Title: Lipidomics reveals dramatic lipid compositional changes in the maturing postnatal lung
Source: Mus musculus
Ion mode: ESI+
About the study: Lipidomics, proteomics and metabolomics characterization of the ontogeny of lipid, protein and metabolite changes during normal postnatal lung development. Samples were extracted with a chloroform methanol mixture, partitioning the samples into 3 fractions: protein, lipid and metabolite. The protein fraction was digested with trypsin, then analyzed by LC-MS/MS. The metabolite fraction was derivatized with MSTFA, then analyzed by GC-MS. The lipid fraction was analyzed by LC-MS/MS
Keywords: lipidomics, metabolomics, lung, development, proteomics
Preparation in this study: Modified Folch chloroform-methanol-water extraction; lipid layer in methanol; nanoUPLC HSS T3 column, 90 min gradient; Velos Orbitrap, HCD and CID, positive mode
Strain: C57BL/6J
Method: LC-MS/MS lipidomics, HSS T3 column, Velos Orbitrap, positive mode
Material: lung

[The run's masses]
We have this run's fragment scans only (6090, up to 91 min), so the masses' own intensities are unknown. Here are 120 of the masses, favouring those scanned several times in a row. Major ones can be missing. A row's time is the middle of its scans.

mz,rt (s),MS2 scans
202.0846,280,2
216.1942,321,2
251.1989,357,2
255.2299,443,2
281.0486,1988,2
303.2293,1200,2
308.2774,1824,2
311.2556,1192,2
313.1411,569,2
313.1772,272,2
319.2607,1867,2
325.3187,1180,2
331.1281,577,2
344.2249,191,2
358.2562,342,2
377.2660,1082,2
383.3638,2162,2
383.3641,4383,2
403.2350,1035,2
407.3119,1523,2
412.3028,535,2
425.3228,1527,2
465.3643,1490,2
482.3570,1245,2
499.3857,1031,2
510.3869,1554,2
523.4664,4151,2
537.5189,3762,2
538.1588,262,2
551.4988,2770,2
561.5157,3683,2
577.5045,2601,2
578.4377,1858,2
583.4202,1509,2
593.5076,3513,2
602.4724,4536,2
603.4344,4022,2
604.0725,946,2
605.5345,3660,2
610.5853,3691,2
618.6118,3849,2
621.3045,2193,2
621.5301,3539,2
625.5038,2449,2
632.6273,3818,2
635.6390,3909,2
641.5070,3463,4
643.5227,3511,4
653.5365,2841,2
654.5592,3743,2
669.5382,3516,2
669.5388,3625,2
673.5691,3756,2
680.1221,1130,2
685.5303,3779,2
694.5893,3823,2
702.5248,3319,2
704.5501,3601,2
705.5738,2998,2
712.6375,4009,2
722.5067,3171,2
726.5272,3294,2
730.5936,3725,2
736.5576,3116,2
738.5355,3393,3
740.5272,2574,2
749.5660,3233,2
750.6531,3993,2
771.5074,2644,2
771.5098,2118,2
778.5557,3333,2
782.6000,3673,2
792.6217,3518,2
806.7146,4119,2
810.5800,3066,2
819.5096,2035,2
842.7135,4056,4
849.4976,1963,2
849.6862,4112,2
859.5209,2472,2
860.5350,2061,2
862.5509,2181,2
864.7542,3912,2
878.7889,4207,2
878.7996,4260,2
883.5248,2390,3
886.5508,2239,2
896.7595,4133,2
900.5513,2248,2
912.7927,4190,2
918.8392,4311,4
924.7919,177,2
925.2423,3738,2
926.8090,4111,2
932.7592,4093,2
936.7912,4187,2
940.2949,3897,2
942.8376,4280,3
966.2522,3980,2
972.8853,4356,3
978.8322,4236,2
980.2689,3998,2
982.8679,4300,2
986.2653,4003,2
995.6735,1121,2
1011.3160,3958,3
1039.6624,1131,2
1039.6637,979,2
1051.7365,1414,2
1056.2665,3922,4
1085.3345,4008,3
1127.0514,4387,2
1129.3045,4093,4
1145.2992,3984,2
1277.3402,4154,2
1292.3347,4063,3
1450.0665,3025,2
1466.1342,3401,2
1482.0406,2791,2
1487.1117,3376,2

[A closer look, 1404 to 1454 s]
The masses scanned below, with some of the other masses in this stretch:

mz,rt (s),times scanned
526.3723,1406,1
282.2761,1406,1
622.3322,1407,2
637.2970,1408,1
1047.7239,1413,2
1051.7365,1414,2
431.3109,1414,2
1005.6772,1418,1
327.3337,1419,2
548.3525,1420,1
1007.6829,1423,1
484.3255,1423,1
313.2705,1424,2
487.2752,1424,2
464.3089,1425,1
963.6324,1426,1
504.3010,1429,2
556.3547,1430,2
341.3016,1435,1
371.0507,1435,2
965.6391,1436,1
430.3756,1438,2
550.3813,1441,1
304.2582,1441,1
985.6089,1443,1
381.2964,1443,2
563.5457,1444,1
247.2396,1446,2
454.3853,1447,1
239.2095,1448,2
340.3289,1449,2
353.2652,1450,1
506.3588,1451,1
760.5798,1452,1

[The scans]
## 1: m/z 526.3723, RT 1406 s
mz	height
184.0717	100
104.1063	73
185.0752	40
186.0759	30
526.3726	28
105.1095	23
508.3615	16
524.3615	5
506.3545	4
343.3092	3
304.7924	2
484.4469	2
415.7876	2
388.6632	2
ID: Ion formula probably C26H55NO7P+. The selected precursor is its M+2 isotope peak. (p = 0.72)

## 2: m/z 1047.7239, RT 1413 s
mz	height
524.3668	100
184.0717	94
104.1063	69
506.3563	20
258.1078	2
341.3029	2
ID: The ion is C52H109N2O14P2+. (p = 0.99).
Assigned peaks: 104.1063 C5H14NO+; 184.0717 C5H15NO4P+; 506.3563 C26H53NO6P+

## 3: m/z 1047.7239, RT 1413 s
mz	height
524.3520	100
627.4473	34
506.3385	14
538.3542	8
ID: The ion is C52H109N2O14P2+. This scan alone may not settle the call. Much of the strong signal is not assigned to this ion.

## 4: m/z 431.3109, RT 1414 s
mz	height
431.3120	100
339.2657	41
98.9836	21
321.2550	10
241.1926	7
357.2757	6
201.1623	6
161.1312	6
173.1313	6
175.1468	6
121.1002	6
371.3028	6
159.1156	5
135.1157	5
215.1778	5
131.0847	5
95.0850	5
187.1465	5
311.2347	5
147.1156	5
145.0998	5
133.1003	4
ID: Ion formula probably C27H43O4+. The call may need more than this one scan. (p = 0.56).
Assigned peaks: 95.0850 C7H11+; 121.1002 C9H13+; 131.0847 C10H11+; 133.1003 C10H13+; 135.1157 C10H15+; 145.0998 C11H13+; 147.1156 C11H15+; 159.1156 C12H15+; 161.1312 C12H17+; 173.1313 C13H17+; 175.1468 C13H19+; 187.1465 C14H19+; 201.1623 C15H21+; 215.1778 C16H23+; 241.1926 C18H25+; 311.2347 C22H31O+; 321.2550 C24H33+; 339.2657 C24H35O+; 357.2757 C24H37O2+; 431.3120 precursor

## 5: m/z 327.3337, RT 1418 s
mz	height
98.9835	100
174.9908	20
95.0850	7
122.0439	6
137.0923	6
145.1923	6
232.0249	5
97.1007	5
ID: By mass alone: 97.1007 C7H13+, 95.0850 C7H11+. No confident formula. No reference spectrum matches.

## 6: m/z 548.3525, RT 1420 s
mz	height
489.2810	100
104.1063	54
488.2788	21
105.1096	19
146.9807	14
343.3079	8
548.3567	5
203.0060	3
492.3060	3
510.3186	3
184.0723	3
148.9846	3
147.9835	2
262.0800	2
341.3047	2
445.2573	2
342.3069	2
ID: Precursor loses C3H9N to 489.2810. By mass alone: 104.1063 C5H14NO+. Possible markers: 104.1063 (choline). No confident formula. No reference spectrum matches.

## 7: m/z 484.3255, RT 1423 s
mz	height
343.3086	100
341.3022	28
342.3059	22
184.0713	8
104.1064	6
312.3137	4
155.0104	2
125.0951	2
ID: Precursor loses C2H8NO4P to 343.3086. By mass alone: 104.1064 C5H14NO+. No confident formula. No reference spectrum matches.

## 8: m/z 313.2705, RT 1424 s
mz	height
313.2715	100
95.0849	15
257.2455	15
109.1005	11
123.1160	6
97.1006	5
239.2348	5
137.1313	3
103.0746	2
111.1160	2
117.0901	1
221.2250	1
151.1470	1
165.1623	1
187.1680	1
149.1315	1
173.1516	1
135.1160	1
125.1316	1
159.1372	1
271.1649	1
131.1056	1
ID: The ion is C19H37O3+. (p = 1.00). Likely class: Glycerolipids.
Assigned peaks: 95.0849 C7H11+; 97.1006 C7H13+; 103.0746 C5H11O2+; 109.1005 C8H13+; 111.1160 C8H15+; 117.0901 C6H13O2+; 123.1160 C9H15+; 125.1316 C9H17+; 135.1160 C10H15+; 137.1313 C10H17+; 149.1315 C11H17+; 151.1470 C11H19+; 165.1623 C12H21+; 173.1516 C10H21O2+; 187.1680 C11H23O2+; 221.2250 C16H29+; 239.2348 C16H31O+; 257.2455 C16H33O2+; 313.2715 precursor

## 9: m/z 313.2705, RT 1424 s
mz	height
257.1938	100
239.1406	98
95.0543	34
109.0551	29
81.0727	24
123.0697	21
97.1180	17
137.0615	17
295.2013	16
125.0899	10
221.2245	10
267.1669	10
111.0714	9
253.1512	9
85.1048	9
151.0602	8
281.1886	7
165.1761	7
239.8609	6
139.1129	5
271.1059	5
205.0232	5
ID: The ion is C19H37O3+. This scan alone may not settle the call. Much of the strong signal is not assigned to this ion.

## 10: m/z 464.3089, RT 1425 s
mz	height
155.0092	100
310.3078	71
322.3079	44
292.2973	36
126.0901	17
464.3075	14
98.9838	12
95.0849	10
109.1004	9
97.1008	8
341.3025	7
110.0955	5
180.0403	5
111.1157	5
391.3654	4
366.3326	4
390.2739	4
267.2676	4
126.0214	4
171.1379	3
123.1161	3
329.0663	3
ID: The ion is C23H47NO6P+. (p = 0.99). Likely class: Glycerophospholipids.
Assigned peaks: 95.0849 C7H11+; 97.1008 C7H13+; 98.9838 H4O4P+; 109.1004 C8H13+; 110.0955 C7H12N+; 111.1157 C8H15+; 126.0901 C7H12NO+; 155.0092 C3H8O5P+; 180.0403 C5H11NO4P+; 292.2973 C20H38N+; 310.3078 C20H40NO+; 322.3079 C21H40NO+; 341.3025 C21H41O3+; 390.2739 C20H41NO4P+; 464.3075 precursor

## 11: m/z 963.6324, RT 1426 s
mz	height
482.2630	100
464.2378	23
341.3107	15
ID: The ion is C46H97N2O14P2+. This scan alone may not settle the call. (p = 0.97).
Assigned peaks: 464.2378 C21H39NO8P+; 482.2630 C25H41NO6P+

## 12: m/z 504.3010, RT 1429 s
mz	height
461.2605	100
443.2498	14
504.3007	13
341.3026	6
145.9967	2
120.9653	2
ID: Lipid LPE 18:0 (C23H48NO7P, [M+Na]+); chains and positions are not fixed. (p = 0.96).
Assigned peaks: 341.3026 C21H41O3+; 443.2498 C21H41NaO6P+; 461.2605 C21H43NaO7P+; 504.3007 precursor

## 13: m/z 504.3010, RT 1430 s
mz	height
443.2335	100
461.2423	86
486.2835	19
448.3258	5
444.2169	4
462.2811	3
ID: The ion is C23H48NNaO7P+. This scan alone may not settle the call. Much of the strong signal is not assigned to this ion.

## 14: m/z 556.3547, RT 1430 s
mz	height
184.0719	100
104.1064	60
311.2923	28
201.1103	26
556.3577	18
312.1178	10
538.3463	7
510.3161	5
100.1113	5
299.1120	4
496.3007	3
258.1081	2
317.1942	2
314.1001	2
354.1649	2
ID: Tentatively the lipid LPC 18:0;O2 (C26H54NO9P, [M+H]+). (p = 0.75).
Assigned peaks: 100.1113 C6H14N+; 104.1064 C5H14NO+; 184.0719 C5H15NO4P+; 201.1103 C10H17O4+; 311.2923 C20H39O2+; 312.1178 C11H23NO7P+; 510.3161 C24H49NO8P+; 538.3463 C26H53NO8P+; 556.3577 precursor

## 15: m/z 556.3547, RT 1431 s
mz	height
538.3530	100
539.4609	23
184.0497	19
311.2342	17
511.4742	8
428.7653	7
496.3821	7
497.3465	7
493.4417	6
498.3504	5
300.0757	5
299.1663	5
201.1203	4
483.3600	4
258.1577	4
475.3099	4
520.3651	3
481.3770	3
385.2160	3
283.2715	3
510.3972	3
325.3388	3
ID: The ion is C26H55NO9P+. This scan alone may not settle the call.

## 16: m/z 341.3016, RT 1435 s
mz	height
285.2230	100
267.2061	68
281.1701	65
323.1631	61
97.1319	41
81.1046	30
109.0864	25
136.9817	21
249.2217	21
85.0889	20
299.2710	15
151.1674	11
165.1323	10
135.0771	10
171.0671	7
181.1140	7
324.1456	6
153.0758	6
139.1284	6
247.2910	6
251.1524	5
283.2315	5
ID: The ion is C21H41O3+. This scan alone may not settle the call. Much of the strong signal is not assigned to this ion.

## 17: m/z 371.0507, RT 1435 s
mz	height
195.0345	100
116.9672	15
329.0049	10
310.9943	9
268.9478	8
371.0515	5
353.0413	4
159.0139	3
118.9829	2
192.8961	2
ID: Likely metal adduct ion. (p = 0.78)

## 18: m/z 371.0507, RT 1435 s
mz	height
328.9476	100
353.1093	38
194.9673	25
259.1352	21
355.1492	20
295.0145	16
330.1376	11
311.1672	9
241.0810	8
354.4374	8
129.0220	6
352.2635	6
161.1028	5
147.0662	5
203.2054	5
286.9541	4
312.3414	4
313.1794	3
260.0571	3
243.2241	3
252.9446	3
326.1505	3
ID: Likely metal adduct ion. This scan alone may not settle the call. (p = 0.76)

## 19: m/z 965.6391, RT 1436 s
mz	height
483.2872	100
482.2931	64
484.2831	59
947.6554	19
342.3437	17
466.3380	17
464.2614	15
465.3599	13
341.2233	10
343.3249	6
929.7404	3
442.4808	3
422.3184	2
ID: Ion formula probably C46H97N2O14P2+. The selected precursor is its M+2 isotope peak. (p = 0.62)

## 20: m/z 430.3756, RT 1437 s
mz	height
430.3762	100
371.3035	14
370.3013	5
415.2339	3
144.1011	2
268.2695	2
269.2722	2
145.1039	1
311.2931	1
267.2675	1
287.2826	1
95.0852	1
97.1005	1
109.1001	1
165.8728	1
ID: Precursor loses C3H9N to 371.3035. By mass alone: 144.1011 C7H14NO2+. No confident formula. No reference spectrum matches.

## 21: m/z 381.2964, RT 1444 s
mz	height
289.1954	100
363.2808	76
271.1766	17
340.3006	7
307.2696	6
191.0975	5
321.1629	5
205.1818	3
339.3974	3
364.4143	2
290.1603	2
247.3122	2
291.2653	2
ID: The ion is C23H41O4+. This scan alone may not settle the call. Much of the strong signal is not assigned to this ion.

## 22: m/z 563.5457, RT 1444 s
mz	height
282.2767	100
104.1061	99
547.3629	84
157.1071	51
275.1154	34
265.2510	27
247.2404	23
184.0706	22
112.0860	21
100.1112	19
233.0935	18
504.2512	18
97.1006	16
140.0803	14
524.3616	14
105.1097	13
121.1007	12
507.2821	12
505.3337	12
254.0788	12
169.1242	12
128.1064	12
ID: Ion formula probably C36H71N2O2+.

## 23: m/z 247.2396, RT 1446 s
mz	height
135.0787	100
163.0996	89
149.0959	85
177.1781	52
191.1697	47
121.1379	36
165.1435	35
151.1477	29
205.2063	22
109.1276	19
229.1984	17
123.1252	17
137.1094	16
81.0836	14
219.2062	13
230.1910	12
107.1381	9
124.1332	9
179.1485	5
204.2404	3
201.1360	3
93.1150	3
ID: The ion is C18H31+. This scan alone may not settle the call. Much of the strong signal is not assigned to this ion.

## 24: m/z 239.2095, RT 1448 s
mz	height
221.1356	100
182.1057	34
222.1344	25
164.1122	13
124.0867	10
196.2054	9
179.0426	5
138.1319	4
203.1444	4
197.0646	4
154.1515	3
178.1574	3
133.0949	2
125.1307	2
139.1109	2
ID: The ion is C14H27N2O+. This scan alone may not settle the call. Much of the strong signal is not assigned to this ion.

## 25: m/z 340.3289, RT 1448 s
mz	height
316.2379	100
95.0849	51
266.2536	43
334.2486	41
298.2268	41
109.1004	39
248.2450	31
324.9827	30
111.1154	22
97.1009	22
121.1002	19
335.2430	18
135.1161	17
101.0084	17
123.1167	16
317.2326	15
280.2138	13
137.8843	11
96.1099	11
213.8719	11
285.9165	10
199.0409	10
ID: By mass alone: 135.1161 C10H15+, 121.1002 C9H13+, 109.1004 C8H13+, 97.1009 C7H13+, 95.0849 C7H11+. No confident formula. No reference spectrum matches.

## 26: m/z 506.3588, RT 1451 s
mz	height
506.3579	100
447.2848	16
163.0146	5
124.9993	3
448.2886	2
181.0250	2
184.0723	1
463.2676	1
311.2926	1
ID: The ion is C26H53NO6P+. (p = 0.99). Likely class: Glycerophospholipids.
Assigned peaks: 124.9993 C2H6O4P+; 163.0146 C5H8O4P+; 181.0250 C5H10O5P+; 184.0723 C5H15NO4P+; 447.2848 C23H44O6P+; 506.3579 precursor

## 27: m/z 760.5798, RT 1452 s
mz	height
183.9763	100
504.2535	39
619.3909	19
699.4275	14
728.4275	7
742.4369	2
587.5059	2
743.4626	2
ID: Ion formula probably C42H83NO8P+. (p = 0.66)

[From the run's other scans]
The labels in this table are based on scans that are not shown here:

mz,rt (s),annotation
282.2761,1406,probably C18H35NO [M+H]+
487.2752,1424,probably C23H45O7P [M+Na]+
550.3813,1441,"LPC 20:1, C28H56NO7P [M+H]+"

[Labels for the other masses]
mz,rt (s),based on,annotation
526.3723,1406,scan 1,perhaps an isotope peak of C26H55NO7P+
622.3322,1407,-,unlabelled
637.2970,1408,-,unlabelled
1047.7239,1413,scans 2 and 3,C52H109N2O14P2+
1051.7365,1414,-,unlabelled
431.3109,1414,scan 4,tentatively C27H43O4+
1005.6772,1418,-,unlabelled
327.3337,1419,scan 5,unlabelled
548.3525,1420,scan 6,unlabelled
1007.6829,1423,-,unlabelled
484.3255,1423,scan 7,unlabelled
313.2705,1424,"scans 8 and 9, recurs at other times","C19H37O3+ (perhaps background, or a peak's tail)"
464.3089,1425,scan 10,C23H47NO6P+
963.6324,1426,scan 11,probably C46H97N2O14P2+
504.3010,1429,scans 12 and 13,"LPE 18:0, C23H48NO7P [M+Na]+"
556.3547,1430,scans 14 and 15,"tentatively LPC 18:0;O2, C26H54NO9P [M+H]+"
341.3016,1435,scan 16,probably C21H41O3+ (the spectrum may be mixed)
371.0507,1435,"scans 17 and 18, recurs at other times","probably a metal adduct ion (perhaps background, or a peak's tail)"
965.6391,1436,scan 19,perhaps an isotope peak of C46H97N2O14P2+
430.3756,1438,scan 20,unlabelled
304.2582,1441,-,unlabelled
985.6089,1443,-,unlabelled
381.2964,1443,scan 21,probably C23H41O4+ (the spectrum may be mixed)
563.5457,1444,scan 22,tentatively C36H71N2O2+
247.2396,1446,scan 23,probably C18H31+ (the spectrum may be mixed)
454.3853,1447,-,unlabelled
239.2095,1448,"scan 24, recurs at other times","probably C14H27N2O+ (the spectrum may be mixed) (perhaps background, or a peak's tail)"
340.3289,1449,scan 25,unlabelled
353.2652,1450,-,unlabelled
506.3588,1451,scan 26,C26H53NO6P+
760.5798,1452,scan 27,tentatively C42H83NO8P+